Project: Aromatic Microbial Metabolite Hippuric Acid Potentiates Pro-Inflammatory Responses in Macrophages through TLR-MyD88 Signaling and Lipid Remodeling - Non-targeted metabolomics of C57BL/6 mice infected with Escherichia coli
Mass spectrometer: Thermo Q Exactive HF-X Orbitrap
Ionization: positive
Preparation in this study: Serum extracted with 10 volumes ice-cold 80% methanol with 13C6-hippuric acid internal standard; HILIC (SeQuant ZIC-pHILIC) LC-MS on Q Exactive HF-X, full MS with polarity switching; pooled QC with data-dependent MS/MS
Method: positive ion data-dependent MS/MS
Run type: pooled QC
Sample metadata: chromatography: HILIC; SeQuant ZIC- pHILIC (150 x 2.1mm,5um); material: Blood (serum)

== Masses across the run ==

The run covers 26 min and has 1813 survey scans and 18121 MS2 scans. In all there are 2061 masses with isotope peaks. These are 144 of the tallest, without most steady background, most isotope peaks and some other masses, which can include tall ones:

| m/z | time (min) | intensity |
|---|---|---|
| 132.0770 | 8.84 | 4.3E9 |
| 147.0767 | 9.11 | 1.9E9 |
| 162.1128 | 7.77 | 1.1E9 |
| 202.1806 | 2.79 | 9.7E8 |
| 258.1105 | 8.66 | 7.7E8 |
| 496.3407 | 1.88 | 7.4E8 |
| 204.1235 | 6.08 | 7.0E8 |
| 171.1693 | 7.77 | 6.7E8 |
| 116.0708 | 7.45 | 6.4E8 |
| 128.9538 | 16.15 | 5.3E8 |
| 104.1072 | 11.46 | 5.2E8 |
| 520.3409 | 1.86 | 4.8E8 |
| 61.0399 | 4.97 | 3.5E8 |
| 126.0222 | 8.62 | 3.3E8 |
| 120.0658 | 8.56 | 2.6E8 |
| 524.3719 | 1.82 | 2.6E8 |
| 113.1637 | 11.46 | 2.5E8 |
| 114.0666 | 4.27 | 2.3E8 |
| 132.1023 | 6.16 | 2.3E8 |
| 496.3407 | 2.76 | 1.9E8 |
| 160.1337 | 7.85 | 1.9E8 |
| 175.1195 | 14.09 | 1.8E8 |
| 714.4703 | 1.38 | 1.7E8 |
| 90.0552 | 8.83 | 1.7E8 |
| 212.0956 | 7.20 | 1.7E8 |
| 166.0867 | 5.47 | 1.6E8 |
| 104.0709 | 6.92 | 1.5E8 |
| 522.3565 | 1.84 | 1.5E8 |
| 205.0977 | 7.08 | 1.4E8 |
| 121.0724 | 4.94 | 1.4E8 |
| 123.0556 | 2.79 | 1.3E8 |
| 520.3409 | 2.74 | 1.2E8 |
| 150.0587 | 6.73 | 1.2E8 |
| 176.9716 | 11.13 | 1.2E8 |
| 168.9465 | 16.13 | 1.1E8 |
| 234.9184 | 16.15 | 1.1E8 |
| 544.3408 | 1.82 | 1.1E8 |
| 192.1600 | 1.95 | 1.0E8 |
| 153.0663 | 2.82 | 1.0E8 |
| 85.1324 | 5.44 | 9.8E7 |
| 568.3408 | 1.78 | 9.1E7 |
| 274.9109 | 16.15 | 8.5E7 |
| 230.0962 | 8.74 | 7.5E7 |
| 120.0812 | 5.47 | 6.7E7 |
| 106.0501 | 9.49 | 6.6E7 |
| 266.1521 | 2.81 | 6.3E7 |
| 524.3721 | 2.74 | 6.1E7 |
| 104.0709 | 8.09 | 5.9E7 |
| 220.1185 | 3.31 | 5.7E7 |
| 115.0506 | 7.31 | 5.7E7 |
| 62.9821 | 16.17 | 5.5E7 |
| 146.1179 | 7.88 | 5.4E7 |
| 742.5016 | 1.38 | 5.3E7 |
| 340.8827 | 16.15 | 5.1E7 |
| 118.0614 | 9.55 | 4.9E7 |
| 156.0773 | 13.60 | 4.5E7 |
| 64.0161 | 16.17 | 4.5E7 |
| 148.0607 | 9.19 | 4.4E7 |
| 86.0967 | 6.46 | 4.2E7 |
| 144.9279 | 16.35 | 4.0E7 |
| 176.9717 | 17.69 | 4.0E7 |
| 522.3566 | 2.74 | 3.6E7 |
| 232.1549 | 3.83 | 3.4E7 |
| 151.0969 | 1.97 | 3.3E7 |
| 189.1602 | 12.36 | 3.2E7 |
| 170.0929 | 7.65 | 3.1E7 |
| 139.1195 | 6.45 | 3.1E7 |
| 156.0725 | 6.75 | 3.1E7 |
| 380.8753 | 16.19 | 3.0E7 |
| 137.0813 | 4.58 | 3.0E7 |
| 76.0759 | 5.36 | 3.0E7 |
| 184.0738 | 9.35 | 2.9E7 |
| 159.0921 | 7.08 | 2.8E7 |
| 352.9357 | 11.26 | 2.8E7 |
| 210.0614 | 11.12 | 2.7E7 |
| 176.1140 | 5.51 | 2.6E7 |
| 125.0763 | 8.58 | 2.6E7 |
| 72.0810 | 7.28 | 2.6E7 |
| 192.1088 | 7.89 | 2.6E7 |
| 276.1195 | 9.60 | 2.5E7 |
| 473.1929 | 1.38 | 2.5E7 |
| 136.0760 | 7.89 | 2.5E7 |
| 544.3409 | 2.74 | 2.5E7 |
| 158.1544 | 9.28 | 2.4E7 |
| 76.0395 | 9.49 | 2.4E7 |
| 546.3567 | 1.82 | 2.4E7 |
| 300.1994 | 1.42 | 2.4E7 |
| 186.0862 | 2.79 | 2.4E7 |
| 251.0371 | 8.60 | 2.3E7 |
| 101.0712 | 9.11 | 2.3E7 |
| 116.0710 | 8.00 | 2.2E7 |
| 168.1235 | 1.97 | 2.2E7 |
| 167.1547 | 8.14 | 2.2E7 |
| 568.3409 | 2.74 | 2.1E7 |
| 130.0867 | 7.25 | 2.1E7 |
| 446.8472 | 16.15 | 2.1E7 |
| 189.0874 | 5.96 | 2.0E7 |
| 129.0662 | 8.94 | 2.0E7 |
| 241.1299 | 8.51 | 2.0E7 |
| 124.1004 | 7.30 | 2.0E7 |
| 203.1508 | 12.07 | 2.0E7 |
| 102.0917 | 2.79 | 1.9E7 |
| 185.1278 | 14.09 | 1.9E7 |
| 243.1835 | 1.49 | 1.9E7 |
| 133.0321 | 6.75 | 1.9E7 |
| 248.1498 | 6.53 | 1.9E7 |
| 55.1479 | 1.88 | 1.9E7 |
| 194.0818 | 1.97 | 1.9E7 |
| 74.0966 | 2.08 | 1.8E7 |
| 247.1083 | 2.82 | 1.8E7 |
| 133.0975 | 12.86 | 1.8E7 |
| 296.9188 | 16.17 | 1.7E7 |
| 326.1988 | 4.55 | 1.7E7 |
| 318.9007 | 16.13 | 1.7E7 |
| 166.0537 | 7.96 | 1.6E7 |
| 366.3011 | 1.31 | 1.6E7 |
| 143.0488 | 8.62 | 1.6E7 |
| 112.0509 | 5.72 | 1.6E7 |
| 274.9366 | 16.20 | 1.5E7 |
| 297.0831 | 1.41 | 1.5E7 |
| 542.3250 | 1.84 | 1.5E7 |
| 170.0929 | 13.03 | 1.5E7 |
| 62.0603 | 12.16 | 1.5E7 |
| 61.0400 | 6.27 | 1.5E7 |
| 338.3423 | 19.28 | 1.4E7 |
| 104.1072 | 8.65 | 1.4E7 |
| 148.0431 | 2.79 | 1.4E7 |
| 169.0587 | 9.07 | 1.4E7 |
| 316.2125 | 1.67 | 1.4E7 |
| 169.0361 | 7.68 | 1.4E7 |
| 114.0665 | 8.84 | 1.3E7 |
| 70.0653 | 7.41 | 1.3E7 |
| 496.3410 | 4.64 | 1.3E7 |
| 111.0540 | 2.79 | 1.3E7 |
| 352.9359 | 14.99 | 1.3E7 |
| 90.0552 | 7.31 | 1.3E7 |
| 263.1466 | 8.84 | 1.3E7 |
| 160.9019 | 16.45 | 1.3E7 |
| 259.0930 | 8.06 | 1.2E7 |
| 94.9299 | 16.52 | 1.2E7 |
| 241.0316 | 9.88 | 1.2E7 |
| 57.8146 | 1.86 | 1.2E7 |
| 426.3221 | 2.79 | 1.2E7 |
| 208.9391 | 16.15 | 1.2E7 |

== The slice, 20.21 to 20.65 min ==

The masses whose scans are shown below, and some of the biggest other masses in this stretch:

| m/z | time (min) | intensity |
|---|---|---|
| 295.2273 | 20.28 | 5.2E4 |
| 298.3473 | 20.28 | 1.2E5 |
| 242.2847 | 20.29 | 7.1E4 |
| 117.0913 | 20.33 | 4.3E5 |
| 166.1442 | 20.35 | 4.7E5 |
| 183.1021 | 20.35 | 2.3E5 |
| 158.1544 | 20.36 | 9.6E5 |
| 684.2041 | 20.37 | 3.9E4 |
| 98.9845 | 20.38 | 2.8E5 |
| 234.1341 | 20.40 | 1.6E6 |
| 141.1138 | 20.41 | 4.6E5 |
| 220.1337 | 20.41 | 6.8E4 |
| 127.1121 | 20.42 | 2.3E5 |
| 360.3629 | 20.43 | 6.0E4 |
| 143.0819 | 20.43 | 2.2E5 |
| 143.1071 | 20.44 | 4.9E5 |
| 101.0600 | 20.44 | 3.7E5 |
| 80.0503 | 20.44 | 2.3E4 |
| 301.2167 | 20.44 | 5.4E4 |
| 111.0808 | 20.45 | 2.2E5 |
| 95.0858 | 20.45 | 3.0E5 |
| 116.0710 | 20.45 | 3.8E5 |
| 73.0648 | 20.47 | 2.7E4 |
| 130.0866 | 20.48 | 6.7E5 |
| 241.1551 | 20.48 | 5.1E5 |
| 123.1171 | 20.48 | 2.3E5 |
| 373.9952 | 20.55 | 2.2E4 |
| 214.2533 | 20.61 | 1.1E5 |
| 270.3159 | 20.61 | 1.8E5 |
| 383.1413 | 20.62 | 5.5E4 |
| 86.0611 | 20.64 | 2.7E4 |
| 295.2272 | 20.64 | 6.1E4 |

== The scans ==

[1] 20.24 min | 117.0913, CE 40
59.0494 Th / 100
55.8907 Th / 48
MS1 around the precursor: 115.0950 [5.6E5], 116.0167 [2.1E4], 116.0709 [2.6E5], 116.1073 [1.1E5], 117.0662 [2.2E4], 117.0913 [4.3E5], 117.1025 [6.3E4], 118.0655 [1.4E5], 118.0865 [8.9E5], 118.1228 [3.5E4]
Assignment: Ion formula C6H13O2+; adduct and structure open. A better scan would help confirm this. (p = 0.95).
Annotated peaks:
- 59.0494: C3H7O+ (C3H6O lost)

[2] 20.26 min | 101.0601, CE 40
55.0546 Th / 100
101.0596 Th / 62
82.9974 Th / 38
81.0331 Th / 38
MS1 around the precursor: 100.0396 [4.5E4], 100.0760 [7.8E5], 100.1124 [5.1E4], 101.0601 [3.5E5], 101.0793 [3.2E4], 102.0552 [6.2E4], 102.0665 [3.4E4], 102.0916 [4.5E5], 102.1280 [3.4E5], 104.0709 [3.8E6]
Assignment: Ion C5H9O2+, likely [M+H]+ of C5H8O2; structure open. (p = 0.78).
Annotated peaks:
- 55.0546: C4H7+ (CH2O2 lost)
- 101.0596: C5H9O2+ (precursor)

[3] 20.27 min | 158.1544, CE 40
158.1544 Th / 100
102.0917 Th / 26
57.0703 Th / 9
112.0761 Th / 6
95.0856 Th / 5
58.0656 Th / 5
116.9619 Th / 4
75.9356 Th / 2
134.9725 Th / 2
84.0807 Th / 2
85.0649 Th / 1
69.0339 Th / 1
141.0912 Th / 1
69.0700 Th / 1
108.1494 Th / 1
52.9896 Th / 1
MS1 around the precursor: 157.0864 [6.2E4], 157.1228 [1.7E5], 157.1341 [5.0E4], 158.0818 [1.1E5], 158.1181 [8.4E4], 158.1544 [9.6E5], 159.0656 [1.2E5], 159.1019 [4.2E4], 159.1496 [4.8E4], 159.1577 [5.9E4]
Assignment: Ion C9H20NO+, likely [M+H]+ of C9H19NO; structure open. (p = 0.88).
Annotated peaks:
- 57.0703: C4H9+
- 58.0656: C3H8N+
- 69.0339: C4H5O+
- 84.0807: C5H10N+ (C4H10O lost)
- 85.0649: C5H9O+ (C4H11N lost)
- 95.0856: C7H11+
- 102.0917: C5H12NO+ (C4H8 lost)
- 158.1544: C9H20NO+ (precursor)

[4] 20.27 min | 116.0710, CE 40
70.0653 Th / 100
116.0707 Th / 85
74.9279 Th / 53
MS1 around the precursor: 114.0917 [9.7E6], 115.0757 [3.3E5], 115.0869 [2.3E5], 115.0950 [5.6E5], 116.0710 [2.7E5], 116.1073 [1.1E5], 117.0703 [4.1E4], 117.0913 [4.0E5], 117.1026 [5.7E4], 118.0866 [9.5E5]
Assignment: Ion formula C5H10NO2+; adduct and structure open. (p = 0.98). Likely class: Carboxylic acids and derivatives. A better scan would help confirm this.
Annotated peaks:
- 70.0653: C4H8N+ (CH2O2 lost)
- 116.0707: C5H10NO2+ (precursor)
Candidates for C5H9NO2 [M+H]+, with the chance of each:
- Proline, O=C(O)C1CCCN1, p=0.37
- Allylglycine, C=CCC(N)C(=O)O, p=0.04
- none of these, p=0.59

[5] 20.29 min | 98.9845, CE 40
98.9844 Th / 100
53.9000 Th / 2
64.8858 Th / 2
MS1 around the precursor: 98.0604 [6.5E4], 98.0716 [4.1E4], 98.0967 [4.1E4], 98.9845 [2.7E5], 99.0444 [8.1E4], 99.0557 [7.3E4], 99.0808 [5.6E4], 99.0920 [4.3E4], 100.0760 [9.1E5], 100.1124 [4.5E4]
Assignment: Tentative composition H4O4P+. May be an in-source fragment.

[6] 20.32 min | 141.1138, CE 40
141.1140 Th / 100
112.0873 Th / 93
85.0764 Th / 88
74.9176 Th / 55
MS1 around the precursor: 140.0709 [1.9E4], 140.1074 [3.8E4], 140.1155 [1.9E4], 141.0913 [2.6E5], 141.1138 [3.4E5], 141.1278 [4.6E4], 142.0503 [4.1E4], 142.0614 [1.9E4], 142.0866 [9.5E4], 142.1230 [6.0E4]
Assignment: [M+H]+ of C6H12N4, probably Methenamine, C1N2CN3CN1CN(C2)C3. (p = 0.72) The spectrum may be mixed.
Annotated peaks:
- 85.0764: C4H9N2+ (C2H4N2 lost)
- 112.0873: C5H10N3+ (CH3N lost)
- 141.1140: C6H13N4+ (precursor)
Candidates for C6H12N4 [M+H]+, with the chance of each:
- Methenamine, C1N2CN3CN1CN(C2)C3, p=0.72
- 1,3,5,7-tetrazatricyclo[5.1.1.13,5]decane, C1N2CN1CN1CN(C1)C2, p=0.06
- none of these, p=0.22

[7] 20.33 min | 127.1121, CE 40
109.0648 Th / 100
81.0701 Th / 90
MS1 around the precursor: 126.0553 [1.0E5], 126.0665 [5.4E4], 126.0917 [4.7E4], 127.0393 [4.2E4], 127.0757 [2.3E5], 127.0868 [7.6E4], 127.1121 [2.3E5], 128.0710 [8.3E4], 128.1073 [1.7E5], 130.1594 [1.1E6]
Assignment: Ion formula C8H15O+; adduct and structure open. The spectrum may be mixed.

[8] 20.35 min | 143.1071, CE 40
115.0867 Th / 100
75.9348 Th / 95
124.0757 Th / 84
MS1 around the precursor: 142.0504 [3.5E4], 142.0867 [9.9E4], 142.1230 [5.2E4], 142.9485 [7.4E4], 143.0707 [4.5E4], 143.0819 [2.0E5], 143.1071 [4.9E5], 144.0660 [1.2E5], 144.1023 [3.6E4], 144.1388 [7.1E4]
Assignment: Ion formula C8H15O2+; adduct and structure open.

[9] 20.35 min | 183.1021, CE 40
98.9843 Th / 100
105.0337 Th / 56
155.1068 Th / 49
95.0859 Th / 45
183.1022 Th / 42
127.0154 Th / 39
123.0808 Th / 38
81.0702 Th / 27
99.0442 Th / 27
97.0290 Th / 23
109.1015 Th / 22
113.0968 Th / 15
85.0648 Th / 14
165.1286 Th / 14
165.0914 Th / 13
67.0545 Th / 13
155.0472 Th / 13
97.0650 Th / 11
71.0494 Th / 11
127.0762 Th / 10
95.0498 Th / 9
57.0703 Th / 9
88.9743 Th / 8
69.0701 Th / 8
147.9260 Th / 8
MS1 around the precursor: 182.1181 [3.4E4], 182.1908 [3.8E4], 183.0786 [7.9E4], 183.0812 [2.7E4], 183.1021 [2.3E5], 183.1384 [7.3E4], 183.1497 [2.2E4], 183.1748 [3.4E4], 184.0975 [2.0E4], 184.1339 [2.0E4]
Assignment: Ion formula C10H15O3+; adduct and structure open. (p = 1.00) The spectrum may be mixed.
Annotated peaks:
- 57.0703: C4H9+
- 67.0545: C5H7+
- 69.0701: C5H9+
- 71.0494: C4H7O+
- 81.0702: C6H9+
- 85.0648: C5H9O+ (C5H6O2 lost)
- 95.0498: C6H7O+ (C4H8O2 lost)
- 95.0859: C7H11+ (C3H4O3 lost)
- 97.0290: C5H5O2+ (C5H10O lost)
- 97.0650: C6H9O+ (C4H6O2 lost)
- 99.0442: C5H7O2+ (C5H8O lost)
- 105.0337: C7H5O+
- 109.1015: C8H13+ (C2H2O3 lost)
- 113.0968: C7H13O+ (C3H2O2 lost)
- 123.0808: C8H11O+ (C2H4O2 lost)
- 127.0762: C7H11O2+ (C3H4O lost)
- 155.1068: C9H15O2+ (CO lost)
- 165.0914: C10H13O2+ (H2O lost)
- 183.1022: C10H15O3+ (precursor)

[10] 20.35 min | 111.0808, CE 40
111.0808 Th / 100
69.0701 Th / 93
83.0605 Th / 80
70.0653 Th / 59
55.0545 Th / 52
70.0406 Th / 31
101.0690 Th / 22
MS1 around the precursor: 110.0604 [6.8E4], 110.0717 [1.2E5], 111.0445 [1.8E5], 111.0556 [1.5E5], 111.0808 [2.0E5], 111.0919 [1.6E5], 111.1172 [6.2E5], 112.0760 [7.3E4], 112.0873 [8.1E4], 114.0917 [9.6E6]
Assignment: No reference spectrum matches. No confident formula. Precursor loses C2H2O to 69.0701. Fragments with one fitting formula: 83.0605 C4H7N2+, 70.0653 C4H8N+, 69.0701 C5H9+, 55.0545 C4H7+. The spectrum may be mixed.

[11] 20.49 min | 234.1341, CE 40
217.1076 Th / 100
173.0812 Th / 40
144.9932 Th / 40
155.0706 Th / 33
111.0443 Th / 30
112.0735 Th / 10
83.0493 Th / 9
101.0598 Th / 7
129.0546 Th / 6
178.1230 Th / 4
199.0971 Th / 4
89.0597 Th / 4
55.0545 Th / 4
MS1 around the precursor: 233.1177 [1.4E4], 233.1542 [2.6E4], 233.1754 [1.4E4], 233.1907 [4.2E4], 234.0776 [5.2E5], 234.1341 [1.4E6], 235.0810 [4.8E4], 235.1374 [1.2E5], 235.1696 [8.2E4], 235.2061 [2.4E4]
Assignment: Ion formula C10H20NO5+; adduct and structure open. (p = 1.00).
Annotated peaks:
- 83.0493: C5H7O+
- 101.0598: C5H9O2+
- 111.0443: C6H7O2+
- 129.0546: C6H9O3+
- 155.0706: C8H11O3+
- 173.0812: C8H13O4+ (C2H7NO lost)
- 199.0971: C10H15O4+ (H2O + NH3 lost)
- 217.1076: C10H17O5+ (NH3 lost)

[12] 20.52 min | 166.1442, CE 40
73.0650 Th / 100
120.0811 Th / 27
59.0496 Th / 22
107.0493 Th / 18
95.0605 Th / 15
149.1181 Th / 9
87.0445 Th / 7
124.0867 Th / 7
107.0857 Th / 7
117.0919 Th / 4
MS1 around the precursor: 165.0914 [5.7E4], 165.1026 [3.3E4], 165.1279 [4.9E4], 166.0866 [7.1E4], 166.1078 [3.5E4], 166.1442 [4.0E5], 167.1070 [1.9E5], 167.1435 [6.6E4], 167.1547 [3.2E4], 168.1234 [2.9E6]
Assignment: Ion C7H20NO3+, likely [M+NH4]+ of C7H16O3; structure open. (p = 0.92).
Annotated peaks:
- 59.0496: C3H7O+
- 73.0650: C4H9O+
- 87.0445: C4H7O2+
- 117.0919: C6H13O2+
- 149.1181: C7H17O3+ (NH3 lost)
Candidates for C7H16O3 [M+NH4]+, with the chance of each:
- 1-(1-methoxypropan-2-yloxy)propan-2-ol, COCC(C)OCC(C)O, p=0.14
- 1-(2-methoxypropoxy)propan-2-ol, COC(C)COCC(C)O, p=0.04
- 2-(1-methoxypropan-2-yloxy)propan-1-ol, COCC(C)OC(C)CO, p=0.04
- 1-ethoxy-2-(2-methoxyethoxy)ethane, CCOCCOCCOC, p=0.03
- none of these, p=0.75

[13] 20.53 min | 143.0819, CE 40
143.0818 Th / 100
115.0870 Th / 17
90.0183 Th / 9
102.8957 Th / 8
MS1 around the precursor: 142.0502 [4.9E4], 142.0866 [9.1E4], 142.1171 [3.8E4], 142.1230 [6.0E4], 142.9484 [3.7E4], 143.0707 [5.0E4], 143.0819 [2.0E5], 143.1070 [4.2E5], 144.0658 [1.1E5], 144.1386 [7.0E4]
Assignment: Ion formula C6H11N2O2+; adduct and structure open. (p = 0.98).
Annotated peaks:
- 115.0870: C5H11N2O+ (CO lost)
- 143.0818: C6H11N2O2+ (precursor)
Candidates for C6H10N2O2 [M+H]+, with the chance of each:
- Cyclo(-Ala-Ala), CC1NC(=O)C(C)NC1=O, p=0.37
- N-(5-methyl-2-oxopyrrolidin-3-yl)formamide, CC1CC(NC=O)C(=O)N1, p=0.09
- 3-methyl-2-oxopiperazine-1-carbaldehyde, CC1NCCN(C=O)C1=O, p=0.03
- none of these, p=0.51

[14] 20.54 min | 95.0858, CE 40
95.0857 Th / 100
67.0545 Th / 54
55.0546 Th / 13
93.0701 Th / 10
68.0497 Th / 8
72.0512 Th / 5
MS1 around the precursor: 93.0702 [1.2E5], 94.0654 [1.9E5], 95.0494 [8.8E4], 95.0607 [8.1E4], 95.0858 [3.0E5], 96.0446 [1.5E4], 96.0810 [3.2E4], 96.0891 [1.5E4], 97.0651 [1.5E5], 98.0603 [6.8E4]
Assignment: Ion formula C7H11+; adduct and structure open. (p = 1.00).
Annotated peaks:
- 55.0546: C4H7+ (C3H4 lost)
- 67.0545: C5H7+ (C2H4 lost)
- 95.0857: C7H11+ (precursor)

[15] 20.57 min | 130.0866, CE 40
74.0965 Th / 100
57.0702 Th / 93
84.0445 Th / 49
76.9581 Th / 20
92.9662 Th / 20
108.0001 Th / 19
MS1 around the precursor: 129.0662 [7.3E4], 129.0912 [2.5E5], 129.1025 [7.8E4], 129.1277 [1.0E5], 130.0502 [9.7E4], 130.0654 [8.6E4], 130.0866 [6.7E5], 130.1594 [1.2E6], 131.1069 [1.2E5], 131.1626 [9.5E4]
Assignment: Ion C6H12NO2+, likely [M+H]+ of C6H11NO2; structure open. (p = 0.93).
Annotated peaks:
- 57.0702: C4H9+ (C2H3NO2 lost)
- 74.0965: C4H12N+ (C2O2 lost)
- 84.0445: C4H6NO+ (C2H6O lost)
Candidates for C6H11NO2 [M+H]+, with the chance of each:
- Pipecolic acid, O=C(O)C1CCCCN1, p=0.37
- N-(2-methylpropyl)-2-oxoacetamide, CC(C)CNC(=O)C=O, p=0.04
- none of these, p=0.59

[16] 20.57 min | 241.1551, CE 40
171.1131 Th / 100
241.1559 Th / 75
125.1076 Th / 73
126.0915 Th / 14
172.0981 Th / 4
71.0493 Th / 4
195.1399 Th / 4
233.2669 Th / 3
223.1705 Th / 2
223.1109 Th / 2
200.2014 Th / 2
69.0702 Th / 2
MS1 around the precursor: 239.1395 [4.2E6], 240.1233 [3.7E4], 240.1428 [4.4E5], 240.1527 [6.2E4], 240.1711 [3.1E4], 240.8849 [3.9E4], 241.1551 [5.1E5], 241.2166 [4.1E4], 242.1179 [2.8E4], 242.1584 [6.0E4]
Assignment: Ion formula C12H21N2O3+; adduct and structure open. (p = 0.91). Likely class: Carboxylic acids and derivatives.
Annotated peaks:
- 71.0493: C4H7O+
- 125.1076: C7H13N2+
- 126.0915: C7H12NO+
- 171.1131: C8H15N2O2+ (C4H6O lost)
- 172.0981: C8H14NO3+ (C4H7N lost)
- 241.1559: C12H21N2O3+ (precursor)

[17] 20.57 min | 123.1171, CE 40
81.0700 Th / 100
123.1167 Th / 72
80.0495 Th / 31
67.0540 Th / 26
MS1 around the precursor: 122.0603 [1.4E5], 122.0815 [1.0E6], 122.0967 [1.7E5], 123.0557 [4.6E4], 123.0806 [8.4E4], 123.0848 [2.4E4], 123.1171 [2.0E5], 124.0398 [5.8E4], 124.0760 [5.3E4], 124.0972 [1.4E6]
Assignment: Ion formula C9H15+; adduct and structure open. (p = 1.00).
Annotated peaks:
- 67.0540: C5H7+ (C4H8 lost)
- 81.0700: C6H9+ (C3H6 lost)
- 123.1167: C9H15+ (precursor)

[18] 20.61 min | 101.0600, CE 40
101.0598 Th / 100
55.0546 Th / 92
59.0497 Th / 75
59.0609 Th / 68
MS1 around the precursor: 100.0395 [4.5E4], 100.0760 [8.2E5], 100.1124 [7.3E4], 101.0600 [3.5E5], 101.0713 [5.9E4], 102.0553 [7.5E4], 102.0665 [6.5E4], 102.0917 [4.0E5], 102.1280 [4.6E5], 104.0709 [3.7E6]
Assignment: Ion C5H9O2+, likely [M+H]+ of C5H8O2; structure open. (p = 0.78).
Annotated peaks:
- 55.0546: C4H7+ (CH2O2 lost)
- 59.0497: C3H7O+ (C2H2O lost)
- 101.0598: C5H9O2+ (precursor)
Candidates for C5H8O2 [M+H]+, with the chance of each:
- 5-valerolactone, O=C1CCCCO1, p=0.36
- CCC(=O)C(C)=O, p=0.17
- Acetylacetone, CC(=O)CC(C)=O, p=0.12
- none of these, p=0.35

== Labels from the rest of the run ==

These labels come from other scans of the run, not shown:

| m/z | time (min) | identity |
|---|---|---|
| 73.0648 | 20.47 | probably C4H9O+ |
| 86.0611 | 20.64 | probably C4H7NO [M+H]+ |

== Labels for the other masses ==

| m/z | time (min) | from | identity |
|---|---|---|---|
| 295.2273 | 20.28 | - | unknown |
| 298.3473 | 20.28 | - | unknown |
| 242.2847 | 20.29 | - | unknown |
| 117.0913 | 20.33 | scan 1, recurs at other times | probably C6H13O2+ (perhaps background, or a peak's tail) |
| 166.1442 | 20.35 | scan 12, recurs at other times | probably C7H16O3 [M+NH4]+ (perhaps background, or a peak's tail) |
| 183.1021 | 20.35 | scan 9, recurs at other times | C10H15O3+ (the spectrum may be mixed) (perhaps background, or a peak's tail) |
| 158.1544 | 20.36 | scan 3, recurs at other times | probably C9H19NO [M+H]+ (perhaps background, or a peak's tail) |
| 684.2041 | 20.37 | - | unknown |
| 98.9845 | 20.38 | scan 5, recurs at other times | tentatively H4O4P+ (perhaps background, or a peak's tail) |
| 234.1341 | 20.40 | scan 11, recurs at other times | C10H20NO5+ (perhaps background, or a peak's tail) |
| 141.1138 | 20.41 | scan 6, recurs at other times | likely Methenamine, C6H12N4 [M+H]+ (the spectrum may be mixed), usually a lab contaminant (perhaps background, or a peak's tail) |
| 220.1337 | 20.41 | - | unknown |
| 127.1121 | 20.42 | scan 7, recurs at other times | probably C8H15O+ (the spectrum may be mixed) (perhaps background, or a peak's tail) |
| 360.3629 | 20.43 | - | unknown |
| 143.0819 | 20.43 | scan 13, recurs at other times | C6H11N2O2+ (perhaps background, or a peak's tail) |
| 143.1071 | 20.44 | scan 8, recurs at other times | probably C8H15O2+ (perhaps background, or a peak's tail) |
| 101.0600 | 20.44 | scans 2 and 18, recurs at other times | probably C5H8O2 [M+H]+ (perhaps background, or a peak's tail) |
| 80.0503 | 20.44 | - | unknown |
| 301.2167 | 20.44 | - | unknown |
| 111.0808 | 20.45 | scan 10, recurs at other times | unknown (perhaps background, or a peak's tail) |
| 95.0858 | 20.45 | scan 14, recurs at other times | C7H11+ (perhaps background, or a peak's tail) |
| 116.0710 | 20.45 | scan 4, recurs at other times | probably C5H10NO2+ (perhaps background, or a peak's tail) |
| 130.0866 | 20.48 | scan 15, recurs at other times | probably C6H11NO2 [M+H]+ (perhaps background, or a peak's tail) |
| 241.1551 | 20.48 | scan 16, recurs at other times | C12H21N2O3+ (perhaps background, or a peak's tail) |
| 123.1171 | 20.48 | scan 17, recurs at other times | C9H15+ (perhaps background, or a peak's tail) |
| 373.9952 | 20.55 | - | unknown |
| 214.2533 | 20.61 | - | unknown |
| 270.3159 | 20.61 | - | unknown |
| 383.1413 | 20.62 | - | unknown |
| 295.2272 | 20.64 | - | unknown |